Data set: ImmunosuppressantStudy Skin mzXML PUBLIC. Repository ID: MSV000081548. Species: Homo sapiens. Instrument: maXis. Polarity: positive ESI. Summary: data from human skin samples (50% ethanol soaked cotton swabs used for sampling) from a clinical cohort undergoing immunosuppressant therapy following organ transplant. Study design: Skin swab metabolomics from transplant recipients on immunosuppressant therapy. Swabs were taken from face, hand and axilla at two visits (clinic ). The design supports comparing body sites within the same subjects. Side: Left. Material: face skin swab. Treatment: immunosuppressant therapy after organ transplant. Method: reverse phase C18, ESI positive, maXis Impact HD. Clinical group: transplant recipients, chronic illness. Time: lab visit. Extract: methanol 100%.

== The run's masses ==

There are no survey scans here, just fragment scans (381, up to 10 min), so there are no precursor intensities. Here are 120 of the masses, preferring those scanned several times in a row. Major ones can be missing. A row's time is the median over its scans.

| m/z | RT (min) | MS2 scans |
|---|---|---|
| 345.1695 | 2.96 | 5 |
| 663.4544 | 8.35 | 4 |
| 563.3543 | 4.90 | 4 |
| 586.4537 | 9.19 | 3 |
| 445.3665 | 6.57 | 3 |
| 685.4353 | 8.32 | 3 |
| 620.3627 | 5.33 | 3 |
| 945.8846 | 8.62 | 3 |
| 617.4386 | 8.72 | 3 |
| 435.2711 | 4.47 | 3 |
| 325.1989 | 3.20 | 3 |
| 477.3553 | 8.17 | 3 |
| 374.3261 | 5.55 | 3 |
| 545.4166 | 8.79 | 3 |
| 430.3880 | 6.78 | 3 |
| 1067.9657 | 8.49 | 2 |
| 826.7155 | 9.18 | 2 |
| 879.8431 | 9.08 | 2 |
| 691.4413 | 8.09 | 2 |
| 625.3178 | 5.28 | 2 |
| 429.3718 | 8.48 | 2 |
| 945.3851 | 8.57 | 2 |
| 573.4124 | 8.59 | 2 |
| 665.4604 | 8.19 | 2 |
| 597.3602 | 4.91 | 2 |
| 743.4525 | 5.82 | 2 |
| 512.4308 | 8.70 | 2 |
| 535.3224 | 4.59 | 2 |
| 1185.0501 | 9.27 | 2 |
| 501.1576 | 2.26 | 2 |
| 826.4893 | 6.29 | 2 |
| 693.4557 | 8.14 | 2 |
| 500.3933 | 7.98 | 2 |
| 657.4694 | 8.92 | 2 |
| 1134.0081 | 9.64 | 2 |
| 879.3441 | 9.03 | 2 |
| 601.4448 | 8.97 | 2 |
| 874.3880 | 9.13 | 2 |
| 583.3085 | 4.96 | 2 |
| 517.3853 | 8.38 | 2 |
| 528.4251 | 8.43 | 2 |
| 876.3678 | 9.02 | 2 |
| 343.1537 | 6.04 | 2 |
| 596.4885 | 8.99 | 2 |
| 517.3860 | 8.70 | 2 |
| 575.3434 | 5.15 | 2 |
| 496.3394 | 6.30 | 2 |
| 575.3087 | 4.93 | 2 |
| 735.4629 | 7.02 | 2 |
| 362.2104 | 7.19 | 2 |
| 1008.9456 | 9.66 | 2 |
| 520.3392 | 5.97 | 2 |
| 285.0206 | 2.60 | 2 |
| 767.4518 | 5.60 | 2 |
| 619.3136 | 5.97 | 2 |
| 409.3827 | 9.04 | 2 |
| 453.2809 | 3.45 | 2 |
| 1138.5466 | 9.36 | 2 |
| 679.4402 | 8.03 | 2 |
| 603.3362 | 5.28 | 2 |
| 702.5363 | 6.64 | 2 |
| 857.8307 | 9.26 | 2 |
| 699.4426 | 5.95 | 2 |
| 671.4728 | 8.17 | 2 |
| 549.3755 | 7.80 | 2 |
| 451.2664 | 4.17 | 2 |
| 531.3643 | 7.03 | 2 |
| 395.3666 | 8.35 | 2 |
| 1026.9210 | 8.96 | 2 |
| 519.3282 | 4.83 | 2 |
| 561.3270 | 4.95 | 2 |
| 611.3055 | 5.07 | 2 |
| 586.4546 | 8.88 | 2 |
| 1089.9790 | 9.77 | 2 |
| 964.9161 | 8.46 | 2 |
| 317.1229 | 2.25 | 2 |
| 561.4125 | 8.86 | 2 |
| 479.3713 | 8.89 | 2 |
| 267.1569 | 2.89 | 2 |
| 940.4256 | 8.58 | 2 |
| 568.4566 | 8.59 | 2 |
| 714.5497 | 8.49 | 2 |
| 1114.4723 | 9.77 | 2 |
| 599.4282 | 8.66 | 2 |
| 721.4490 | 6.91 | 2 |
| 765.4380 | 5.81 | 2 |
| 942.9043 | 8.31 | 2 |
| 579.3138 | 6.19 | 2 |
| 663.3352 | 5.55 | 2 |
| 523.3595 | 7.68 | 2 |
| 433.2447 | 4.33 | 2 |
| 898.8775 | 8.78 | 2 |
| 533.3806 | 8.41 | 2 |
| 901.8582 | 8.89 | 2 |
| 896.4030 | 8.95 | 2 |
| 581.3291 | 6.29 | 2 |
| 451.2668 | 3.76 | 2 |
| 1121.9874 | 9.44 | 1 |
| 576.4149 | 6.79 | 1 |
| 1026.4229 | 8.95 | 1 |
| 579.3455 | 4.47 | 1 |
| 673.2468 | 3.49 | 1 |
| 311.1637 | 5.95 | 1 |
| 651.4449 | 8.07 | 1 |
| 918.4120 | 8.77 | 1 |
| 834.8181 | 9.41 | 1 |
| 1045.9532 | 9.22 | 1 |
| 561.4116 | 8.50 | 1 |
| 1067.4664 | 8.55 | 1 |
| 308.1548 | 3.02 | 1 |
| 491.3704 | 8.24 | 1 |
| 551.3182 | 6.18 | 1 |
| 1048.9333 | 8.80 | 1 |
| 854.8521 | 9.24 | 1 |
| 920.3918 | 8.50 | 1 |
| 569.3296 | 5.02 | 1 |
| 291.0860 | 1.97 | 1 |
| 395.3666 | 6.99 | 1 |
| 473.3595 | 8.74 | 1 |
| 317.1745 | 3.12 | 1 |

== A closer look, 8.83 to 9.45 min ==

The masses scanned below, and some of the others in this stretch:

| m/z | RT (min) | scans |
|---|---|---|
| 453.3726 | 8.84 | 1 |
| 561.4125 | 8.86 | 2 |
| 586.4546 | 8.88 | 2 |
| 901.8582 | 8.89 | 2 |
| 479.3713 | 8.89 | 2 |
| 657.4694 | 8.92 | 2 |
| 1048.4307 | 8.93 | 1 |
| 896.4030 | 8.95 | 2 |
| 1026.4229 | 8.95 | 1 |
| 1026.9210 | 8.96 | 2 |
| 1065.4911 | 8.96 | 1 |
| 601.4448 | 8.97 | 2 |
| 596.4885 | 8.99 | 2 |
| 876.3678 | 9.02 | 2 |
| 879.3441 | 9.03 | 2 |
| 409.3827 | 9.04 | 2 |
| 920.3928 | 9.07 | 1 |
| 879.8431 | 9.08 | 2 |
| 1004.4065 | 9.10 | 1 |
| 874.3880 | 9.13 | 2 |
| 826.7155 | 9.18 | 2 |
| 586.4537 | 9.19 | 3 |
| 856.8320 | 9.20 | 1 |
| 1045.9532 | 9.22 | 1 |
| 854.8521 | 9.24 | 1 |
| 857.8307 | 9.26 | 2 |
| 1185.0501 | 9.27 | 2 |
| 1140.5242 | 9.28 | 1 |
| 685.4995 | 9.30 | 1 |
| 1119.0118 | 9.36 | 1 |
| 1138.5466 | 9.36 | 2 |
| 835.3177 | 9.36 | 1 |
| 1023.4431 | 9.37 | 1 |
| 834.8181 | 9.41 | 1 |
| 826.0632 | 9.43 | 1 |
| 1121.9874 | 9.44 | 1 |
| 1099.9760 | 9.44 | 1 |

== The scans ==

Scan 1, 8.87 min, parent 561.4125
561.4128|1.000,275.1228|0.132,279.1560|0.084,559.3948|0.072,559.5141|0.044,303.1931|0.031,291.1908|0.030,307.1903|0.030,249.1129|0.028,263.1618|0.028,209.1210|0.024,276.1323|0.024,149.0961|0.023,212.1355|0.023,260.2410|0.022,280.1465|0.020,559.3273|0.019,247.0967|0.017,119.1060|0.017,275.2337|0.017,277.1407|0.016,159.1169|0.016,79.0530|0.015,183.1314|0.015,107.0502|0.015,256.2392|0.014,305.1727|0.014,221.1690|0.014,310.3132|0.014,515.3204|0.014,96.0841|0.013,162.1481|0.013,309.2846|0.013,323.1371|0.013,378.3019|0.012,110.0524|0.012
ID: Ion formula probably C32H58NaO6+. This ion alone may not settle the call.

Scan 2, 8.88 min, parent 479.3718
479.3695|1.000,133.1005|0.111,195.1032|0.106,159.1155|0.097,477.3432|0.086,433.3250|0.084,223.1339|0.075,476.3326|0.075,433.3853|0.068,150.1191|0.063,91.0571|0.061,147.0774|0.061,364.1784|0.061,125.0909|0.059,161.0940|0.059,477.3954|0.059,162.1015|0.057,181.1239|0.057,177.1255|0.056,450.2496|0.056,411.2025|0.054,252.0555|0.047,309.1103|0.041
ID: Ion formula probably C27H52NaO5+. This ion alone may not settle the call.

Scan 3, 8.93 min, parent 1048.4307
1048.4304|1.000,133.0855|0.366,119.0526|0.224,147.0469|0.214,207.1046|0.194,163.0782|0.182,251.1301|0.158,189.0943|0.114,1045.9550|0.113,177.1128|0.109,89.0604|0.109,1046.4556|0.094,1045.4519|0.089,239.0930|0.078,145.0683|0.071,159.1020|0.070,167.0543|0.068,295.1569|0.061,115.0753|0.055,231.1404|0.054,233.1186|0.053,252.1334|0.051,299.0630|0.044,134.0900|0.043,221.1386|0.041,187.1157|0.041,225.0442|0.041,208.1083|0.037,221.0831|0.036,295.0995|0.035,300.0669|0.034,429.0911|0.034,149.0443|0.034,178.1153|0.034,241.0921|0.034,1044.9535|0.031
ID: Small ions: 159.1020 C8H15O3+, 89.0604 C4H9O2+. Commonly read as 89.0604 (polyethylene glycol unit), though other structures fit.

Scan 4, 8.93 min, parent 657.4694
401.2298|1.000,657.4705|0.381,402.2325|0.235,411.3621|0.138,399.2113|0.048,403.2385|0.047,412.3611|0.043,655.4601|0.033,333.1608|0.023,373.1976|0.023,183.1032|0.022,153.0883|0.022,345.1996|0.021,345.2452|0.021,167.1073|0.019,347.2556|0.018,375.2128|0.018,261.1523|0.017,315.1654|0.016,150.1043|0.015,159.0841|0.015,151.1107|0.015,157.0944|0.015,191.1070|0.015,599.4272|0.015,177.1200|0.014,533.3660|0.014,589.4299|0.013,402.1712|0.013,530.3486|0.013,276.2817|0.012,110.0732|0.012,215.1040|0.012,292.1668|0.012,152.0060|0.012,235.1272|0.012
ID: Likely formula C38H66O7 ([M+Na]+, ion C38H66NaO7+). A better scan would help confirm this.
Fragment ions:
m/z 401.2298 C22H34NaO5+
m/z 657.4705 C38H66NaO7+ (precursor)

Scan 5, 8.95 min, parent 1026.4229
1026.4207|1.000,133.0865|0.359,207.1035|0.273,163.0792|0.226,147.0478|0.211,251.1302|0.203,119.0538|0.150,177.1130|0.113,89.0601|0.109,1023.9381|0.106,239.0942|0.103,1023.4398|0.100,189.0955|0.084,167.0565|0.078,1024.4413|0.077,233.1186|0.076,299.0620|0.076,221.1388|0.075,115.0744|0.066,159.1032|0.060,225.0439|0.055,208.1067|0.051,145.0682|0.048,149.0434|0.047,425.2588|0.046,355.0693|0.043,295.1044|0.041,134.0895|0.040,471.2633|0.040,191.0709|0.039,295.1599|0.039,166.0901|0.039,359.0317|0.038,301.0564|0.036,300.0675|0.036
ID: Small ions: 133.0865 C6H13O3+, 89.0601 C4H9O2+. Commonly read as 133.0865 (polyethylene glycol unit), 89.0601 (polyethylene glycol unit), though other structures fit.

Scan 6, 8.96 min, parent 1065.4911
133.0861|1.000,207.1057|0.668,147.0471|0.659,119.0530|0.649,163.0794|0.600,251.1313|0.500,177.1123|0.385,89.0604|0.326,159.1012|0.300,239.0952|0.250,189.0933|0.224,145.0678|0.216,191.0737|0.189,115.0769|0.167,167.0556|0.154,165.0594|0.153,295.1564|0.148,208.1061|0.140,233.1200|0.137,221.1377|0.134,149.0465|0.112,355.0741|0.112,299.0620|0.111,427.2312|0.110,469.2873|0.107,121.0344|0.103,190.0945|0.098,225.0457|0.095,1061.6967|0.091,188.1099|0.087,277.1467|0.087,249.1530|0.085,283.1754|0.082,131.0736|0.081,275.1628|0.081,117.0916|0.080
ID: Small ions: 117.0916 C6H13O2+, 89.0604 C4H9O2+. Commonly read as 89.0604 (polyethylene glycol unit), though other structures fit.

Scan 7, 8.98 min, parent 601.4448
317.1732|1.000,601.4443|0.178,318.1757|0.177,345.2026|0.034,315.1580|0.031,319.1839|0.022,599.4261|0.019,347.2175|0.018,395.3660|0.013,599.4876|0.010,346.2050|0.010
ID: Ion formula probably C37H61O6+. A better scan would help confirm this.
Fragment ions:
m/z 317.1732 C19H25O4+
m/z 601.4443 C37H61O6+ (precursor)

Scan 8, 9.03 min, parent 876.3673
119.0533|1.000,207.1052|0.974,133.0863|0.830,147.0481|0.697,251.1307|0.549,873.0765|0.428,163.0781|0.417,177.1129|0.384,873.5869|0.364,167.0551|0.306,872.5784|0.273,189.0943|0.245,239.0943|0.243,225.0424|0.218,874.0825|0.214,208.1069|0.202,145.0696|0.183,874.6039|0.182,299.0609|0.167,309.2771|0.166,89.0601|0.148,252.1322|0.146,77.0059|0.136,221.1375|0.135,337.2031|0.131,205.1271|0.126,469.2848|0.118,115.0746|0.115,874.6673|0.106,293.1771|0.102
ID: Small ions: 133.0863 C6H13O3+, 89.0601 C4H9O2+. Commonly read as 133.0863 (polyethylene glycol unit), though other structures fit.

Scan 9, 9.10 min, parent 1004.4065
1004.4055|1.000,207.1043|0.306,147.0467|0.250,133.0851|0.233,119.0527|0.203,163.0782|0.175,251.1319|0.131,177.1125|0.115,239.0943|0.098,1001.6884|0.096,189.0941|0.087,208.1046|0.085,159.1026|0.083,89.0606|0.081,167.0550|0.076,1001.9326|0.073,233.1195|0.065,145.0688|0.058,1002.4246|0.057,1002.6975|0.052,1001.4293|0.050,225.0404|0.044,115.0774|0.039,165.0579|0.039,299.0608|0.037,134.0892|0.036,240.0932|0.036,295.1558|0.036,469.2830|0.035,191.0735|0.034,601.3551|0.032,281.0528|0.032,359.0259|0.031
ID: Small ions: 159.1026 C8H15O3+, 89.0606 C4H9O2+. Commonly read as 89.0606 (polyethylene glycol unit), though other structures fit.

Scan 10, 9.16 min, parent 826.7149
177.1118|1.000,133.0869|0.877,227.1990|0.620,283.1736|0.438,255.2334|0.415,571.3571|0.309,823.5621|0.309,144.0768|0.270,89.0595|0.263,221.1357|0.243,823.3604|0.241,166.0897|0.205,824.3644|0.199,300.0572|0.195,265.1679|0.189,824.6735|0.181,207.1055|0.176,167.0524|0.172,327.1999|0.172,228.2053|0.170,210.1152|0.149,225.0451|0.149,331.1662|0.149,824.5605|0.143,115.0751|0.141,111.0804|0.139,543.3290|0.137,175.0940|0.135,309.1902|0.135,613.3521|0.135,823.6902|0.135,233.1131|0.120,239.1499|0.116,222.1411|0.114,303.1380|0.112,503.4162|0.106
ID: Small ions: 133.0869 C6H13O3+, 89.0595 C4H9O2+. Commonly read as 133.0869 (polyethylene glycol unit), 89.0595 (polyethylene glycol unit), though other structures fit.

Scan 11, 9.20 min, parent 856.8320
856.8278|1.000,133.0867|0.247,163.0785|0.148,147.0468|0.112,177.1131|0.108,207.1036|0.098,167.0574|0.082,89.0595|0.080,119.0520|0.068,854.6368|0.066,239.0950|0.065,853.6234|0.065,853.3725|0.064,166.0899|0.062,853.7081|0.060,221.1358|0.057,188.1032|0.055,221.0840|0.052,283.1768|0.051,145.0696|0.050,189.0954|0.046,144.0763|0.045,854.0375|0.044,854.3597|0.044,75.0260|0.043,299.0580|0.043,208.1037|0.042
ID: Small ions: 144.0763 C5H10N3O2+, 133.0867 C6H13O3+, 89.0595 C4H9O2+. Commonly read as 133.0867 (polyethylene glycol unit), 89.0595 (polyethylene glycol unit), though other structures fit.

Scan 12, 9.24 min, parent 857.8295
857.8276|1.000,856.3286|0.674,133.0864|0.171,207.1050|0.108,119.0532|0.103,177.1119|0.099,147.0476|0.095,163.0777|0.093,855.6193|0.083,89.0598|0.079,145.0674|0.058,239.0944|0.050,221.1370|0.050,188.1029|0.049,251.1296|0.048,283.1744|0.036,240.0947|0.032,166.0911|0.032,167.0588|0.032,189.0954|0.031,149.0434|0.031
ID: Small ions: 133.0864 C6H13O3+, 89.0598 C4H9O2+. Commonly read as 133.0864 (polyethylene glycol unit), though other structures fit.

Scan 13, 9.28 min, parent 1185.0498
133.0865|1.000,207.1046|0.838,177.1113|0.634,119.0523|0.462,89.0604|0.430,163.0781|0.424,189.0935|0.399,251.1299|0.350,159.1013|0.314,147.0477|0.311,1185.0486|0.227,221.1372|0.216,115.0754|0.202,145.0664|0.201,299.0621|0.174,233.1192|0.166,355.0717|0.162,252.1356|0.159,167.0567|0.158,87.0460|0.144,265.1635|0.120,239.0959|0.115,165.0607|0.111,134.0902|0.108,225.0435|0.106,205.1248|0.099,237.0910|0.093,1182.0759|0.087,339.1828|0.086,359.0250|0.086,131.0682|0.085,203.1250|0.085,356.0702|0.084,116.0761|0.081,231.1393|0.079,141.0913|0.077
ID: Small ions: 133.0865 C6H13O3+, 89.0604 C4H9O2+. Commonly read as 133.0865 (polyethylene glycol unit), 89.0604 (polyethylene glycol unit), though other structures fit.

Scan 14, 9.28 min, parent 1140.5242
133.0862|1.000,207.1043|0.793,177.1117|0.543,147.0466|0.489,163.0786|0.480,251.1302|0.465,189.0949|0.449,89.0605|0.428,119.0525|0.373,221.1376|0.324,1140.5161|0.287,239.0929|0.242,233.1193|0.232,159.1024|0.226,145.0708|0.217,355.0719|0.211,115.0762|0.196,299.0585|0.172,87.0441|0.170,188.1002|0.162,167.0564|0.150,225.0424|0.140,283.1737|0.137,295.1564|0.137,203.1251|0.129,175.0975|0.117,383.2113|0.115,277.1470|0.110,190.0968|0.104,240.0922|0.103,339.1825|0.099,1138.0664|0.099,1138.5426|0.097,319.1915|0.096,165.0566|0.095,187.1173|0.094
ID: Small ions: 159.1024 C8H15O3+, 115.0762 C6H11O2+, 89.0605 C4H9O2+, 87.0441 C4H7O2+. Commonly read as 89.0605 (polyethylene glycol unit), though other structures fit.

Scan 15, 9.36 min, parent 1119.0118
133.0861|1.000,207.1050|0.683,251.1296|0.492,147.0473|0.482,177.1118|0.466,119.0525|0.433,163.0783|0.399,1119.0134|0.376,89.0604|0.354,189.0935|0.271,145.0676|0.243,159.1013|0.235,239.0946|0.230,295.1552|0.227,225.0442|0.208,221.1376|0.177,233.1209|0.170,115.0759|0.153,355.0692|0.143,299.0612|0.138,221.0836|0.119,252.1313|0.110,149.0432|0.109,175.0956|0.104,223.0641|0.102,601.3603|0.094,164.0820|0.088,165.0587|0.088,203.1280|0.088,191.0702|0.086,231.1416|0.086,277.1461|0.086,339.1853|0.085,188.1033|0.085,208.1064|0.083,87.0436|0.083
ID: Small ions: 115.0759 C6H11O2+, 89.0604 C4H9O2+, 87.0436 C4H7O2+. Commonly read as 89.0604 (polyethylene glycol unit), though other structures fit.

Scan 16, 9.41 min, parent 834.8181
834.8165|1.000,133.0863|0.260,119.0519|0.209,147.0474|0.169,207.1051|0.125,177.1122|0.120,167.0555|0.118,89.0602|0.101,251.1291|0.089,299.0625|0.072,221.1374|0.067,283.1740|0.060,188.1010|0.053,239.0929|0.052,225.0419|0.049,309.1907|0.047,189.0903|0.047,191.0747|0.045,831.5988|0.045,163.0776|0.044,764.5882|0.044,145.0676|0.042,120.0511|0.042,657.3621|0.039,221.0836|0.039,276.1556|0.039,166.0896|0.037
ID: Small ions: 133.0863 C6H13O3+, 89.0602 C4H9O2+. Commonly read as 133.0863 (polyethylene glycol unit), 89.0602 (polyethylene glycol unit), though other structures fit.

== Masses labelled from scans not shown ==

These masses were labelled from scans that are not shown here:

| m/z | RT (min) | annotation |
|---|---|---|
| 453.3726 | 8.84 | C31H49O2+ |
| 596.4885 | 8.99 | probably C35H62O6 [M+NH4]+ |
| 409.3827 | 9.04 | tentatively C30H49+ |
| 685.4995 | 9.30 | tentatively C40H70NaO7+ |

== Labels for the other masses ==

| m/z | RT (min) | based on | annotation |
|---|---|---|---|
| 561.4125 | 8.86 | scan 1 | tentatively C32H58NaO6+ |
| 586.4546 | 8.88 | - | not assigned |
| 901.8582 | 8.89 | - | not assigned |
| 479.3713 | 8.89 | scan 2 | tentatively C27H52NaO5+ |
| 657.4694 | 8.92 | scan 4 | probably C38H66O7 [M+Na]+ |
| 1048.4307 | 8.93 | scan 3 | not assigned |
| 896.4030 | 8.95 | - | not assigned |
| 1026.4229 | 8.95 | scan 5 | not assigned |
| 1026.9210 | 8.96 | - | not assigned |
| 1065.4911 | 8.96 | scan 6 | not assigned |
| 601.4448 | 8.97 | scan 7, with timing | tentatively C37H61O6+, though it may just be [M+Na]+ of the molecule that gives 596.4885 (C35H62O6) |
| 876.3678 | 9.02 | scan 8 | not assigned |
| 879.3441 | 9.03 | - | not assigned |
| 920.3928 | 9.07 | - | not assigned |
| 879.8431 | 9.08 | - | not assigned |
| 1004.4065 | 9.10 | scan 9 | not assigned |
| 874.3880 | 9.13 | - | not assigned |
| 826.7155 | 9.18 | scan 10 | not assigned |
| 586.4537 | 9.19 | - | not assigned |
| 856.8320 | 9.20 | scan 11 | not assigned |
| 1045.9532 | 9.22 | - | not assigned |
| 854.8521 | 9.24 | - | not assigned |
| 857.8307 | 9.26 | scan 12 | not assigned |
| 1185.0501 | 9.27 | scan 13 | not assigned |
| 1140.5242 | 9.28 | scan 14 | not assigned |
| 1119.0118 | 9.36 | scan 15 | not assigned |
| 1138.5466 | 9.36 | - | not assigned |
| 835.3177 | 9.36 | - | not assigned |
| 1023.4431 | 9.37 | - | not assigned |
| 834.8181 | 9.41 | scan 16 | not assigned |
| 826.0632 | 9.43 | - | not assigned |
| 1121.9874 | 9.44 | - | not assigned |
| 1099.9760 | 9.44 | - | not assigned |